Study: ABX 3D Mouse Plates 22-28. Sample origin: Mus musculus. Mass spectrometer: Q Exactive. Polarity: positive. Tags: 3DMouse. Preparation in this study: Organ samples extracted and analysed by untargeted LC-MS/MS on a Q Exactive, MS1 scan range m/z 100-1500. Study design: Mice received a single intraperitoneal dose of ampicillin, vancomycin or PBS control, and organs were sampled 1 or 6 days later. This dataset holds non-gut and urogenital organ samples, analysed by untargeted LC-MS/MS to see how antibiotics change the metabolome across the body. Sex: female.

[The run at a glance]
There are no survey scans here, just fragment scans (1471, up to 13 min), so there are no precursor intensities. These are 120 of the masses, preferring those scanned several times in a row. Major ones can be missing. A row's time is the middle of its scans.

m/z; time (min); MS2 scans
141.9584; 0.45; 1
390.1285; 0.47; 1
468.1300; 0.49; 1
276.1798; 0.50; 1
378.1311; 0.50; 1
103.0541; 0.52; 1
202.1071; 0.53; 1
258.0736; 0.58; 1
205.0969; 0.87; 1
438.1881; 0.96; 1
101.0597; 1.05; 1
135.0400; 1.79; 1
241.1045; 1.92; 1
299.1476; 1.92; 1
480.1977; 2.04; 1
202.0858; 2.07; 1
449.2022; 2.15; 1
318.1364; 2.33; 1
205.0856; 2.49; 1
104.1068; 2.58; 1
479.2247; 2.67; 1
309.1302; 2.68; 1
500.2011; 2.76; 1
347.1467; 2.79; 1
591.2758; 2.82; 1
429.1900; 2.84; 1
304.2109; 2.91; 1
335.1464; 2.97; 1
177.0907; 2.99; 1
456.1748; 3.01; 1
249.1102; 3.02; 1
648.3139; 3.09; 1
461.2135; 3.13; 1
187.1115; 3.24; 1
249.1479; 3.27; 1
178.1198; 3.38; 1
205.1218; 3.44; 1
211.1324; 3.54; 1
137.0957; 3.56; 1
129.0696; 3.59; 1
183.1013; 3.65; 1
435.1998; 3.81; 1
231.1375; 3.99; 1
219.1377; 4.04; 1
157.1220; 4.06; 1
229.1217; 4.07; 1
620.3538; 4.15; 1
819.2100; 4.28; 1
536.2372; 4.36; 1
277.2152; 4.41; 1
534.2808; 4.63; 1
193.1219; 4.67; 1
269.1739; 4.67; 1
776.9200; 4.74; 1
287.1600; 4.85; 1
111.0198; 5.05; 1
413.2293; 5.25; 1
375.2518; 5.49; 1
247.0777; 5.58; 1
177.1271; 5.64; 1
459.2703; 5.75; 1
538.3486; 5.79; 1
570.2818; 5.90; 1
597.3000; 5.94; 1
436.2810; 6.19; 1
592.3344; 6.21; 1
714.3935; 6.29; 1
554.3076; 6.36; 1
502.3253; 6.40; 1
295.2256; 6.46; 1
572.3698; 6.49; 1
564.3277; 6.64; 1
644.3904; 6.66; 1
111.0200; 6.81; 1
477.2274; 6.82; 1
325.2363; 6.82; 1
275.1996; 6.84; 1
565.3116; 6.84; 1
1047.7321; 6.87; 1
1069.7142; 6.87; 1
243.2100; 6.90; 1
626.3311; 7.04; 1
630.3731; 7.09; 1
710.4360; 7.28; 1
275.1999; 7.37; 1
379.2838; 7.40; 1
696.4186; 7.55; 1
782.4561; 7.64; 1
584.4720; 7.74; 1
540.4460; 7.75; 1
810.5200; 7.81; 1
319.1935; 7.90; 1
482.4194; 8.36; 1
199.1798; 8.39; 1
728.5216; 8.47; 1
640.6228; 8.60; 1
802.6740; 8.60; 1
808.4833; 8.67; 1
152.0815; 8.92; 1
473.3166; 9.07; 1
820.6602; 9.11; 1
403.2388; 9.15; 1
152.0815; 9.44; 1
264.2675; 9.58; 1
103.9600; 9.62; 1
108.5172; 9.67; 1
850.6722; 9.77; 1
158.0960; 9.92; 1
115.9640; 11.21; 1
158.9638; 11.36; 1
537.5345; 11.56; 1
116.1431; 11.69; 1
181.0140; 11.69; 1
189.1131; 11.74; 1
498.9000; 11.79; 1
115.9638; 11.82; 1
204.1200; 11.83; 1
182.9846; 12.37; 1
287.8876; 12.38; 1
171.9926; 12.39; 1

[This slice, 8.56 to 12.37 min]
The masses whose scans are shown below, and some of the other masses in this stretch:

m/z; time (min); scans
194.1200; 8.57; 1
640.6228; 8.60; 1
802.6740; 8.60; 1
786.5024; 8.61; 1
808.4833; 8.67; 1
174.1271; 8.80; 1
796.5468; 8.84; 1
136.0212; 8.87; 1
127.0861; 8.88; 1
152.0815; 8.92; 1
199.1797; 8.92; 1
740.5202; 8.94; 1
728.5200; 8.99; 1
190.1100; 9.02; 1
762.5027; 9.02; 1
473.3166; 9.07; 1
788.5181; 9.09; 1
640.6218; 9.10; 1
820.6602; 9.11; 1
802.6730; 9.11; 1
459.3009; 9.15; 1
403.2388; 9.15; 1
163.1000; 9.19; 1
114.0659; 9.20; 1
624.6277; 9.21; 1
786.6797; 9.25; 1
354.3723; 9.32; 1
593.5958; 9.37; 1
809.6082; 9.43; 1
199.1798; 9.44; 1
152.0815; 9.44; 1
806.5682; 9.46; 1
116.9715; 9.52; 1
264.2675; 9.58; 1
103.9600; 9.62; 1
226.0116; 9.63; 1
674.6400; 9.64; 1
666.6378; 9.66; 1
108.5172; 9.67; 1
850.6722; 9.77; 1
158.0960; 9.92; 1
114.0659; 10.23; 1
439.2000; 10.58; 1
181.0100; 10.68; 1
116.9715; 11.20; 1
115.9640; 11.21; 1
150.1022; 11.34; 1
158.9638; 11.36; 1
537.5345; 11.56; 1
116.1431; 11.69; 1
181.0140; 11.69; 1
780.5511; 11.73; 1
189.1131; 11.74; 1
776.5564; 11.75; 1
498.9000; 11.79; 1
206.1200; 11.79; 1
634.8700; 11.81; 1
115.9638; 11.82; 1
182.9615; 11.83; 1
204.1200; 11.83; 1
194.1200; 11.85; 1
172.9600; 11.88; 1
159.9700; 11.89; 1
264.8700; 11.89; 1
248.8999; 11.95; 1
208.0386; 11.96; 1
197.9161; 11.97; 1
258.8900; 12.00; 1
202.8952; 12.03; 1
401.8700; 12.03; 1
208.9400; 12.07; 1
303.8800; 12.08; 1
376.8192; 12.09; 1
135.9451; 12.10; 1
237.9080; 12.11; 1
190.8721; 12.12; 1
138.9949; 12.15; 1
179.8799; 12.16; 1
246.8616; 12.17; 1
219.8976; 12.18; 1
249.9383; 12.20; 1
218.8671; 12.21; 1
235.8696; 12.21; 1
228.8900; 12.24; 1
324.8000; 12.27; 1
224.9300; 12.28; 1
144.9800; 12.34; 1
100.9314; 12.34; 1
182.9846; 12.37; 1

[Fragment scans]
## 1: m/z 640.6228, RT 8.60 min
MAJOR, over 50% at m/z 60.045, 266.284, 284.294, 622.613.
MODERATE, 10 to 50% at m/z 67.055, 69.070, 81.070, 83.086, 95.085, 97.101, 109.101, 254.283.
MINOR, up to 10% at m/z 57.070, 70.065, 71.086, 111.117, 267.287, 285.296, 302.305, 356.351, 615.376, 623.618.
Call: Ion C40H82NO4+, likely [M+H]+ of C40H81NO4; structure open. Likely class: Sphingolipids.
Peak assignments: m/z 57.070 C4H9+; m/z 60.045 C2H6NO+; m/z 67.055 C5H7+; m/z 69.070 C5H9+; m/z 70.065 C4H8N+; m/z 71.086 C5H11+; m/z 81.070 C6H9+; m/z 83.086 C6H11+; m/z 95.085 C7H11+; m/z 97.101 C7H13+; m/z 109.101 C8H13+; m/z 111.117 C8H15+; m/z 254.283 C17H36N+; m/z 266.284 C18H36N+; m/z 284.294 C18H38NO+; m/z 302.305 C18H40NO2+; m/z 356.351 C22H46NO2+; m/z 622.613 C40H80NO3+

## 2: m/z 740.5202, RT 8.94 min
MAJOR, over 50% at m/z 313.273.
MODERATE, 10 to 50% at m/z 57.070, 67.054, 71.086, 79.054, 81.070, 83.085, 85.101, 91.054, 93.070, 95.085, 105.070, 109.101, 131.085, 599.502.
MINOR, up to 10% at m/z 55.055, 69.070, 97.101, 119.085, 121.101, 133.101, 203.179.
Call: Lipid: PE 36:4 (C41H74NO8P, [M+H]+).
Peak assignments: m/z 55.055 C4H7+; m/z 57.070 C4H9+; m/z 67.054 C5H7+; m/z 69.070 C5H9+; m/z 71.086 C5H11+; m/z 79.054 C6H7+; m/z 81.070 C6H9+; m/z 83.085 C6H11+; m/z 85.101 C6H13+; m/z 91.054 C7H7+; m/z 93.070 C7H9+; m/z 95.085 C7H11+; m/z 97.101 C7H13+; m/z 105.070 C8H9+; m/z 109.101 C8H13+; m/z 119.085 C9H11+; m/z 121.101 C9H13+; m/z 131.085 C10H11+; m/z 133.101 C10H13+; m/z 203.179 C15H23+; m/z 313.273 C19H37O3+; m/z 599.502 C39H67O4+

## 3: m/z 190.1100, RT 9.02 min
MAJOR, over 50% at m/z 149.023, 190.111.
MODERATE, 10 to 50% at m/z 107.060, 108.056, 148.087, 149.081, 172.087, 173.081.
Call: Small ions: 148.087 C8H10N3+, 108.056 C5H6N3+, 107.060 C6H7N2+. No confident formula. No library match.

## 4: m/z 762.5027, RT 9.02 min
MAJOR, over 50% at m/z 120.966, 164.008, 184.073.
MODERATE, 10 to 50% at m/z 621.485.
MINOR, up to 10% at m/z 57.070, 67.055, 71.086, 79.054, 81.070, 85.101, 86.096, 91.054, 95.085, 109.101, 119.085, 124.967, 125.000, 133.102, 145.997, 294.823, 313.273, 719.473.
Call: Elutes with scan 2, and together they fit one molecule, C41H74NO8P, as [M+H]+ there and [M+Na]+ here. The ion is then C41H74NNaO8P+.
Peak assignments: m/z 71.086 C5H11+; m/z 81.070 C6H9+; m/z 86.096 C5H12N+; m/z 95.085 C7H11+; m/z 164.008 C2H8NNaO4P+; m/z 313.273 C19H37O3+

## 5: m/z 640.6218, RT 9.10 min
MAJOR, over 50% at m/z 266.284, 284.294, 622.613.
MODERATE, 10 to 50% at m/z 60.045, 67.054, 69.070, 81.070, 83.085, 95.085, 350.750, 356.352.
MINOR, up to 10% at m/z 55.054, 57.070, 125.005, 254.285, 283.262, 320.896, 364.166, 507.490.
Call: Ion C40H82NO4+, likely [M+H]+ of C40H81NO4; structure open. Likely class: Sphingolipids.
Peak assignments: m/z 55.054 C4H7+; m/z 57.070 C4H9+; m/z 60.045 C2H6NO+; m/z 67.054 C5H7+; m/z 69.070 C5H9+; m/z 81.070 C6H9+; m/z 83.085 C6H11+; m/z 95.085 C7H11+; m/z 254.285 C17H36N+; m/z 266.284 C18H36N+; m/z 283.262 C18H35O2+; m/z 284.294 C18H38NO+; m/z 356.352 C22H46NO2+; m/z 622.613 C40H80NO3+

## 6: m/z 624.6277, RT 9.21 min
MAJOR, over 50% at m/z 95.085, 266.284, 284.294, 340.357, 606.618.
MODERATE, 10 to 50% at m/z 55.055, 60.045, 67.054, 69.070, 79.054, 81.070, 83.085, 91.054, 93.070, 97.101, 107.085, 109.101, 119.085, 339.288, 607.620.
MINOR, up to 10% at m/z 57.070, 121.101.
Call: Ion formula C40H82NO3+; adduct and structure open. Likely class: Sphingolipids.
Peak assignments: m/z 55.055 C4H7+; m/z 57.070 C4H9+; m/z 60.045 C2H6NO+; m/z 67.054 C5H7+; m/z 69.070 C5H9+; m/z 79.054 C6H7+; m/z 81.070 C6H9+; m/z 83.085 C6H11+; m/z 91.054 C7H7+; m/z 93.070 C7H9+; m/z 95.085 C7H11+; m/z 97.101 C7H13+; m/z 107.085 C8H11+; m/z 109.101 C8H13+; m/z 119.085 C9H11+; m/z 121.101 C9H13+; m/z 266.284 C18H36N+; m/z 284.294 C18H38NO+; m/z 339.288 C21H39O3+; m/z 340.357 C22H46NO+; m/z 606.618 C40H80NO2+

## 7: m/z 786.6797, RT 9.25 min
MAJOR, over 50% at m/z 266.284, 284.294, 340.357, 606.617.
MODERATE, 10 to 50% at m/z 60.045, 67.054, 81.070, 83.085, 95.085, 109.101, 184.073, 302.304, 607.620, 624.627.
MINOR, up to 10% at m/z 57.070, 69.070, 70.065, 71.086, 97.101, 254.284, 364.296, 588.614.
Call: Ion C46H92NO8+, likely [M+H]+ of C46H91NO8; structure open. Likely class: Sphingolipids.
Peak assignments: m/z 57.070 C4H9+; m/z 60.045 C2H6NO+; m/z 67.054 C5H7+; m/z 69.070 C5H9+; m/z 70.065 C4H8N+; m/z 71.086 C5H11+; m/z 81.070 C6H9+; m/z 83.085 C6H11+; m/z 95.085 C7H11+; m/z 97.101 C7H13+; m/z 109.101 C8H13+; m/z 254.284 C17H36N+; m/z 266.284 C18H36N+; m/z 284.294 C18H38NO+; m/z 302.304 C18H40NO2+; m/z 340.357 C22H46NO+; m/z 606.617 C40H80NO2+; m/z 624.627 C40H82NO3+

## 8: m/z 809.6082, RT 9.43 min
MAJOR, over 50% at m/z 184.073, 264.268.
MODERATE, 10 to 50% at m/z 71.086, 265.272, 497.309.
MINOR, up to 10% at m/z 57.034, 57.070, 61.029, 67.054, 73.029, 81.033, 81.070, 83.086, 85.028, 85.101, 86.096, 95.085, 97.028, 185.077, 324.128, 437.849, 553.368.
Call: Small ions: 97.028 C5H5O2+, 95.085 C7H11+, 86.096 C5H12N+, 85.101 C6H13+, 85.028 C4H5O2+, 83.086 C6H11+, 81.070 C6H9+, 81.033 C5H5O+, 73.029 C3H5O2+, 71.086 C5H11+, 67.054 C5H7+, 61.029 C2H5O2+, 57.070 C4H9+, 57.034 C3H5O+. No confident formula. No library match.

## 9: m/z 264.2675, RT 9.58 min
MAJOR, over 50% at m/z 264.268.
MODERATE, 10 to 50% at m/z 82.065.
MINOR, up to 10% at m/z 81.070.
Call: Ion formula C18H34N+; adduct and structure open. May be an in-source fragment.
Peak assignments: m/z 81.070 C6H9+; m/z 82.065 C5H8N+; m/z 264.268 precursor

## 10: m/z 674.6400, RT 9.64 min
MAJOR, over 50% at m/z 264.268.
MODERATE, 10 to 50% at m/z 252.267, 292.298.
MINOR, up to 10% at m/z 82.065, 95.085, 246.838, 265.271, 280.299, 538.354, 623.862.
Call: Ion C44H84NO3+, likely [M+H]+ of C44H83NO3; structure open. Likely class: Sphingolipids.
Peak assignments: m/z 82.065 C5H8N+; m/z 95.085 C7H11+; m/z 264.268 C18H34N+; m/z 280.299 C19H38N+

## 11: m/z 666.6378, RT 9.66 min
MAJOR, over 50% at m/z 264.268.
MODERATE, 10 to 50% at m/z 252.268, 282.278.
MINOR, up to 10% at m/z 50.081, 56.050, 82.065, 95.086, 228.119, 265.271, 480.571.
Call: Ion formula C42H84NO4+; adduct and structure open. Likely class: Sphingolipids.
Peak assignments: m/z 56.050 C3H6N+; m/z 252.268 C17H34N+; m/z 264.268 C18H34N+; m/z 282.278 C18H36NO+

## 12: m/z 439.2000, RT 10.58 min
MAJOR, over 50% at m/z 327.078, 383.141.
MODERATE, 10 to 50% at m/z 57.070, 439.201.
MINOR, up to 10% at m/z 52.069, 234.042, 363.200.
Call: Ion C26H32O4P+, likely [M+H]+ of C26H31O4P; structure open.
Candidates for C26H31O4P [M+H]+, with the chance of each: bis(4-tert-butylphenyl) phenyl phosphate, CC(C)(C)c1ccc(OP(=O)(Oc2ccccc2)Oc2ccc(C(C)(C)C)cc2)cc1 (16%); bis(2-tert-butylphenyl) phenyl phosphate, CC(C)(C)c1ccccc1OP(=O)(Oc1ccccc1)Oc1ccccc1C(C)(C)C (15%); (2,4-ditert-butylphenyl) diphenyl phosphate, CC(C)(C)c1ccc(OP(=O)(Oc2ccccc2)Oc2ccccc2)c(C(C)(C)C)c1 (5%); bis(3-tert-butylphenyl) phenyl phosphate, CC(C)(C)c1cccc(OP(=O)(Oc2ccccc2)Oc2cccc(C(C)(C)C)c2)c1 (3%); something else (61%)
Peak assignments: m/z 57.070 C4H9+; m/z 327.078 C18H16O4P+; m/z 383.141 C22H24O4P+; m/z 439.201 precursor

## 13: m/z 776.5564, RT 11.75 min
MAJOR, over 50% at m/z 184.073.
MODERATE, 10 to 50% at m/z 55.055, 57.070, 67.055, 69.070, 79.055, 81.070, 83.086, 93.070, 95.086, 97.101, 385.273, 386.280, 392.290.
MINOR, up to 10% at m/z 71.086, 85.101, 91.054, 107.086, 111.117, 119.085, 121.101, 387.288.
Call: Tentative composition C45H79NO7P+. Likely class: Glycerophospholipids.
Peak assignments: m/z 55.055 C4H7+; m/z 57.070 C4H9+; m/z 67.055 C5H7+; m/z 69.070 C5H9+; m/z 71.086 C5H11+; m/z 79.055 C6H7+; m/z 81.070 C6H9+; m/z 83.086 C6H11+; m/z 85.101 C6H13+; m/z 91.054 C7H7+; m/z 93.070 C7H9+; m/z 95.086 C7H11+; m/z 97.101 C7H13+; m/z 107.086 C8H11+; m/z 111.117 C8H15+; m/z 119.085 C9H11+; m/z 121.101 C9H13+; m/z 184.073 C5H15NO4P+; m/z 385.273 C25H37O3+; m/z 386.280 C25H38O3+•; m/z 387.288 C25H39O3+

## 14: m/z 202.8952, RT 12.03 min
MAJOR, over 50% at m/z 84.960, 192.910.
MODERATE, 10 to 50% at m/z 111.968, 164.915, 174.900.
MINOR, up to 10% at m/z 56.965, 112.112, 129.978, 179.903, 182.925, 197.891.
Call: Reads as inorganic or metal-containing ion.

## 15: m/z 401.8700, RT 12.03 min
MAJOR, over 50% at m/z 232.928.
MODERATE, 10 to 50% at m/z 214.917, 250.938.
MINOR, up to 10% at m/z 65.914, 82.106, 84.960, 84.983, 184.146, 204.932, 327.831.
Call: Reads as inorganic or metal-containing ion.

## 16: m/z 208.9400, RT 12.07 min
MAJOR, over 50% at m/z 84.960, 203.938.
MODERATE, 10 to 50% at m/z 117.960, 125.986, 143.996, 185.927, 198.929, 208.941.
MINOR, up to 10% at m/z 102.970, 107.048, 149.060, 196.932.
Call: Reads as inorganic or metal-containing ion.

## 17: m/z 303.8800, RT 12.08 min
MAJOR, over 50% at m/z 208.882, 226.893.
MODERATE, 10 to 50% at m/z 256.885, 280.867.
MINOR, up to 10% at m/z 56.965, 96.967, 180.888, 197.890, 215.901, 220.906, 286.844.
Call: Reads as inorganic or metal-containing ion.

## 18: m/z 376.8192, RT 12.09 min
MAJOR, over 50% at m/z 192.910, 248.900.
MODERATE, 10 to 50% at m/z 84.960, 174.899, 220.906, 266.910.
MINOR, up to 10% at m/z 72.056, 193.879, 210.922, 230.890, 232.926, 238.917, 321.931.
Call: Reads as inorganic or metal-containing ion.

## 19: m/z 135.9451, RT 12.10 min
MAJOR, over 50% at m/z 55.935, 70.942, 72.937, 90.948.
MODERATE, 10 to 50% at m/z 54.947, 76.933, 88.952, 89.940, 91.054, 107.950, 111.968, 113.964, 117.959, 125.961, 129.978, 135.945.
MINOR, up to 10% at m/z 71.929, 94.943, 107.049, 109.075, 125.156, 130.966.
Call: Reads as inorganic or metal-containing ion.

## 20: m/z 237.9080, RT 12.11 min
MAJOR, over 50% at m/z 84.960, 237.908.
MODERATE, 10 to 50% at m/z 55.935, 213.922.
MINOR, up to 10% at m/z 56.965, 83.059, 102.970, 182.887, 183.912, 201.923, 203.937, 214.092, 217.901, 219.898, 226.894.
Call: Reads as inorganic or metal-containing ion.

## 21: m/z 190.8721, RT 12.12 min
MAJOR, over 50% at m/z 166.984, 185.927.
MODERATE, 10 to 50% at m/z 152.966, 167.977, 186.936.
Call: Reads as inorganic or metal-containing ion.

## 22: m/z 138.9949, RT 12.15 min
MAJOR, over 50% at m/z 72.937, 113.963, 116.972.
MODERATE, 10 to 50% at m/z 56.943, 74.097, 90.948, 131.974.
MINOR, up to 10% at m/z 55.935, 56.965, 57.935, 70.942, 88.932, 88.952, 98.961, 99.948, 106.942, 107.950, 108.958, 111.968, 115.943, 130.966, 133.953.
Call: Reads as inorganic or metal-containing ion.

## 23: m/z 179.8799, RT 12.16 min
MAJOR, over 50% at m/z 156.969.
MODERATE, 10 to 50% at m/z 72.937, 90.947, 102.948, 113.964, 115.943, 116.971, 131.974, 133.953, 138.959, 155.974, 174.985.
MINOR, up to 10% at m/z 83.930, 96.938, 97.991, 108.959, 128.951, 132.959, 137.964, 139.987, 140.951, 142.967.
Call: Reads as inorganic or metal-containing ion.

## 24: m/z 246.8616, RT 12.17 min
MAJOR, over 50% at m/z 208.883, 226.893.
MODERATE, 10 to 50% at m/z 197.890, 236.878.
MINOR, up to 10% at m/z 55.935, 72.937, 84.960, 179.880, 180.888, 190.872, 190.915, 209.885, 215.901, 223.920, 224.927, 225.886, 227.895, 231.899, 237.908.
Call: Reads as inorganic or metal-containing ion.

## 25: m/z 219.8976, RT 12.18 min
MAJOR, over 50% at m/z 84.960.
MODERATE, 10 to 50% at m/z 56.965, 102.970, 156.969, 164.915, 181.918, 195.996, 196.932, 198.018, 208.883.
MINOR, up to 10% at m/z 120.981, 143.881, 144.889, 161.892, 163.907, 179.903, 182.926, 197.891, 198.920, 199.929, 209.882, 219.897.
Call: Reads as inorganic or metal-containing ion.

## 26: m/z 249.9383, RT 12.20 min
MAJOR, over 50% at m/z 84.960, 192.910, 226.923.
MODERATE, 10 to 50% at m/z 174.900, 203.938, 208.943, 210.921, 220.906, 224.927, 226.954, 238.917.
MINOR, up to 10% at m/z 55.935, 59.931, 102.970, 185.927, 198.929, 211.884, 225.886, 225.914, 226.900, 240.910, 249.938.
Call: Reads as inorganic or metal-containing ion.

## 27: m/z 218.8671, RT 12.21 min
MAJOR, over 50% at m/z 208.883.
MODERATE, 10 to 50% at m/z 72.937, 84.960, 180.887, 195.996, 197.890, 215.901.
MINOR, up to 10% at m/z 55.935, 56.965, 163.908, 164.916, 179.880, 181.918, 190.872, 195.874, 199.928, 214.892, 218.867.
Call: Reads as inorganic or metal-containing ion.

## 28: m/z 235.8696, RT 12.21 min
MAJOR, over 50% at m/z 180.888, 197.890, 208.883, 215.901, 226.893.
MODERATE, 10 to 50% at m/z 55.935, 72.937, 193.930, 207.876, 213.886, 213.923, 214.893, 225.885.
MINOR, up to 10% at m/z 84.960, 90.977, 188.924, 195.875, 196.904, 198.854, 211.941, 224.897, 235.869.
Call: Reads as inorganic or metal-containing ion.

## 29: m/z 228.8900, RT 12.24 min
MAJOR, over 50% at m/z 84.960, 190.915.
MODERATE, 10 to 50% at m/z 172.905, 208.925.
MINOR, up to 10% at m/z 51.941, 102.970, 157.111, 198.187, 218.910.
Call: Reads as inorganic or metal-containing ion.

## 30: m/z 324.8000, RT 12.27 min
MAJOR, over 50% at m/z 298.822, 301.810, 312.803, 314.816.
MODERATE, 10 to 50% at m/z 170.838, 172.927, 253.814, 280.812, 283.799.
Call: Reads as inorganic or metal-containing ion.

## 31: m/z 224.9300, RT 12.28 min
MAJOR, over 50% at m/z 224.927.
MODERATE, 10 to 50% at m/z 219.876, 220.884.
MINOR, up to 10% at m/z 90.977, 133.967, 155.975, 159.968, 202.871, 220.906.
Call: Reads as inorganic or metal-containing ion. A better scan would help confirm this.

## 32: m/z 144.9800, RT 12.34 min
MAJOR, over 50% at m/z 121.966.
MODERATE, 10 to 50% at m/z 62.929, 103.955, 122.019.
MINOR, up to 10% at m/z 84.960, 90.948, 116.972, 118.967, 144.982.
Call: Reads as inorganic or metal-containing ion.

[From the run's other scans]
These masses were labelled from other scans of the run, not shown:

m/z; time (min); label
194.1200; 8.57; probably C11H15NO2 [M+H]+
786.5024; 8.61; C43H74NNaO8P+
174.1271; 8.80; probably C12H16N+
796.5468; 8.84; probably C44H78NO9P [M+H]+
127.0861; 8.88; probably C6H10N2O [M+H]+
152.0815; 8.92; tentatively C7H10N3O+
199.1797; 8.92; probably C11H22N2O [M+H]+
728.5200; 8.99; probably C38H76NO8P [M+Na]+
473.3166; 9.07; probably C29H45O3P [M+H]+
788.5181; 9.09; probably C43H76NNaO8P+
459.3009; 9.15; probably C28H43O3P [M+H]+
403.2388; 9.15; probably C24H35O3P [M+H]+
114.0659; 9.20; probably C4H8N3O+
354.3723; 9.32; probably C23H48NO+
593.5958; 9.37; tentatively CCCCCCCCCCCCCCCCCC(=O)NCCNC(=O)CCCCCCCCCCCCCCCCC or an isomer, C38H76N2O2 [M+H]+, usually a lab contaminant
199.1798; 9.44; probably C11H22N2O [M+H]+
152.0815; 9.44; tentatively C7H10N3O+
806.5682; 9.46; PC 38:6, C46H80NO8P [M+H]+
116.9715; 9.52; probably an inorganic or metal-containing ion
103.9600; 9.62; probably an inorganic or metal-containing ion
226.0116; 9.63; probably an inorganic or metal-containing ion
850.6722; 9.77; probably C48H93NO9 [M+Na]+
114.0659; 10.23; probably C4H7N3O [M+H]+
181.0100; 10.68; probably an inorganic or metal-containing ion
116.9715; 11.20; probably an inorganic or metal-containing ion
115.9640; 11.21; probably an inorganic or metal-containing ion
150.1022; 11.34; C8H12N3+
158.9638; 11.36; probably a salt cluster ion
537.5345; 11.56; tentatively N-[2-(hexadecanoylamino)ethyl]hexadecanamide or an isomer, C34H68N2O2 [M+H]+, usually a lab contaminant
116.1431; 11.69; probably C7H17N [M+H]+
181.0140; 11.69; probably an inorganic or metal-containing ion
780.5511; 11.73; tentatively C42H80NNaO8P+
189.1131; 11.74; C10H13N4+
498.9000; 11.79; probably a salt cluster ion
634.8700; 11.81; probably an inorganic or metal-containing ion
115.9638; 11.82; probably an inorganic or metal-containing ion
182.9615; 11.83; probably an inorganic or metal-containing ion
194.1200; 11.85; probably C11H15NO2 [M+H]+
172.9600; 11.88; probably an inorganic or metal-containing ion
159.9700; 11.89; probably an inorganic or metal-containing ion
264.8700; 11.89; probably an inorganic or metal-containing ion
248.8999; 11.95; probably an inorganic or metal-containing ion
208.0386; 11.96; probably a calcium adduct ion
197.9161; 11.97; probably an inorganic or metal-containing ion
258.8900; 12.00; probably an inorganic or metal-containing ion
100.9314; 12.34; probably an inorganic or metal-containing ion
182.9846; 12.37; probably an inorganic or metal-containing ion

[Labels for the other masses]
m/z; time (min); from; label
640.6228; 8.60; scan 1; probably C40H81NO4 [M+H]+
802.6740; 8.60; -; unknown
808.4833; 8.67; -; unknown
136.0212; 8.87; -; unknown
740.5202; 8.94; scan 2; PE 36:4, C41H74NO8P [M+H]+
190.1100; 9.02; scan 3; unknown
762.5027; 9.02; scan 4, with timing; probably [M+Na]+ of the molecule that gives 740.5202 (PE 36:4)
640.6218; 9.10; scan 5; probably C40H81NO4 [M+H]+
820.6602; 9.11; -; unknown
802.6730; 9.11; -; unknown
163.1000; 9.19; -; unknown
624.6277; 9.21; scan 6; C40H82NO3+
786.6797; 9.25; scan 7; probably C46H91NO8 [M+H]+
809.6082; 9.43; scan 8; unknown
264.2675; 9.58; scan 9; C18H34N+
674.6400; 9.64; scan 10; probably C44H83NO3 [M+H]+
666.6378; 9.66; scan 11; C42H84NO4+
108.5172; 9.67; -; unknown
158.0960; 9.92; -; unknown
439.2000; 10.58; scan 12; probably C26H31O4P [M+H]+
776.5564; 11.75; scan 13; tentatively C45H79NO7P+
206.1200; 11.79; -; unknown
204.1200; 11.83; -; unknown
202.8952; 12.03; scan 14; probably an inorganic or metal-containing ion
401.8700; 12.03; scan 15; probably an inorganic or metal-containing ion
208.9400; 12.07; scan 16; probably an inorganic or metal-containing ion
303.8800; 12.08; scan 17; probably an inorganic or metal-containing ion
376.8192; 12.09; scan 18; probably an inorganic or metal-containing ion
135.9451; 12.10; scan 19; probably an inorganic or metal-containing ion
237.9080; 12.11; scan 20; probably an inorganic or metal-containing ion
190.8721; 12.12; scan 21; probably an inorganic or metal-containing ion
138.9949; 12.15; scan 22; probably an inorganic or metal-containing ion
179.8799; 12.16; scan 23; probably an inorganic or metal-containing ion
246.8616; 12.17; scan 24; probably an inorganic or metal-containing ion
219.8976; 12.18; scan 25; probably an inorganic or metal-containing ion
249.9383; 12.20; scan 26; probably an inorganic or metal-containing ion
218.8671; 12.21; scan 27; probably an inorganic or metal-containing ion
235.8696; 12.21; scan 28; probably an inorganic or metal-containing ion
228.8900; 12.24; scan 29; probably an inorganic or metal-containing ion
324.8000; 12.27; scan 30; probably an inorganic or metal-containing ion
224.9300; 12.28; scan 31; probably an inorganic or metal-containing ion
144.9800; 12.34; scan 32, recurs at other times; probably an inorganic or metal-containing ion (perhaps background, or a peak's tail)

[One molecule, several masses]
- At 8.94 min, 2 masses probably come from one molecule, PE 36:4 (C41H74NO8P): 740.5202 [M+H]+ and 762.5027 [M+Na]+.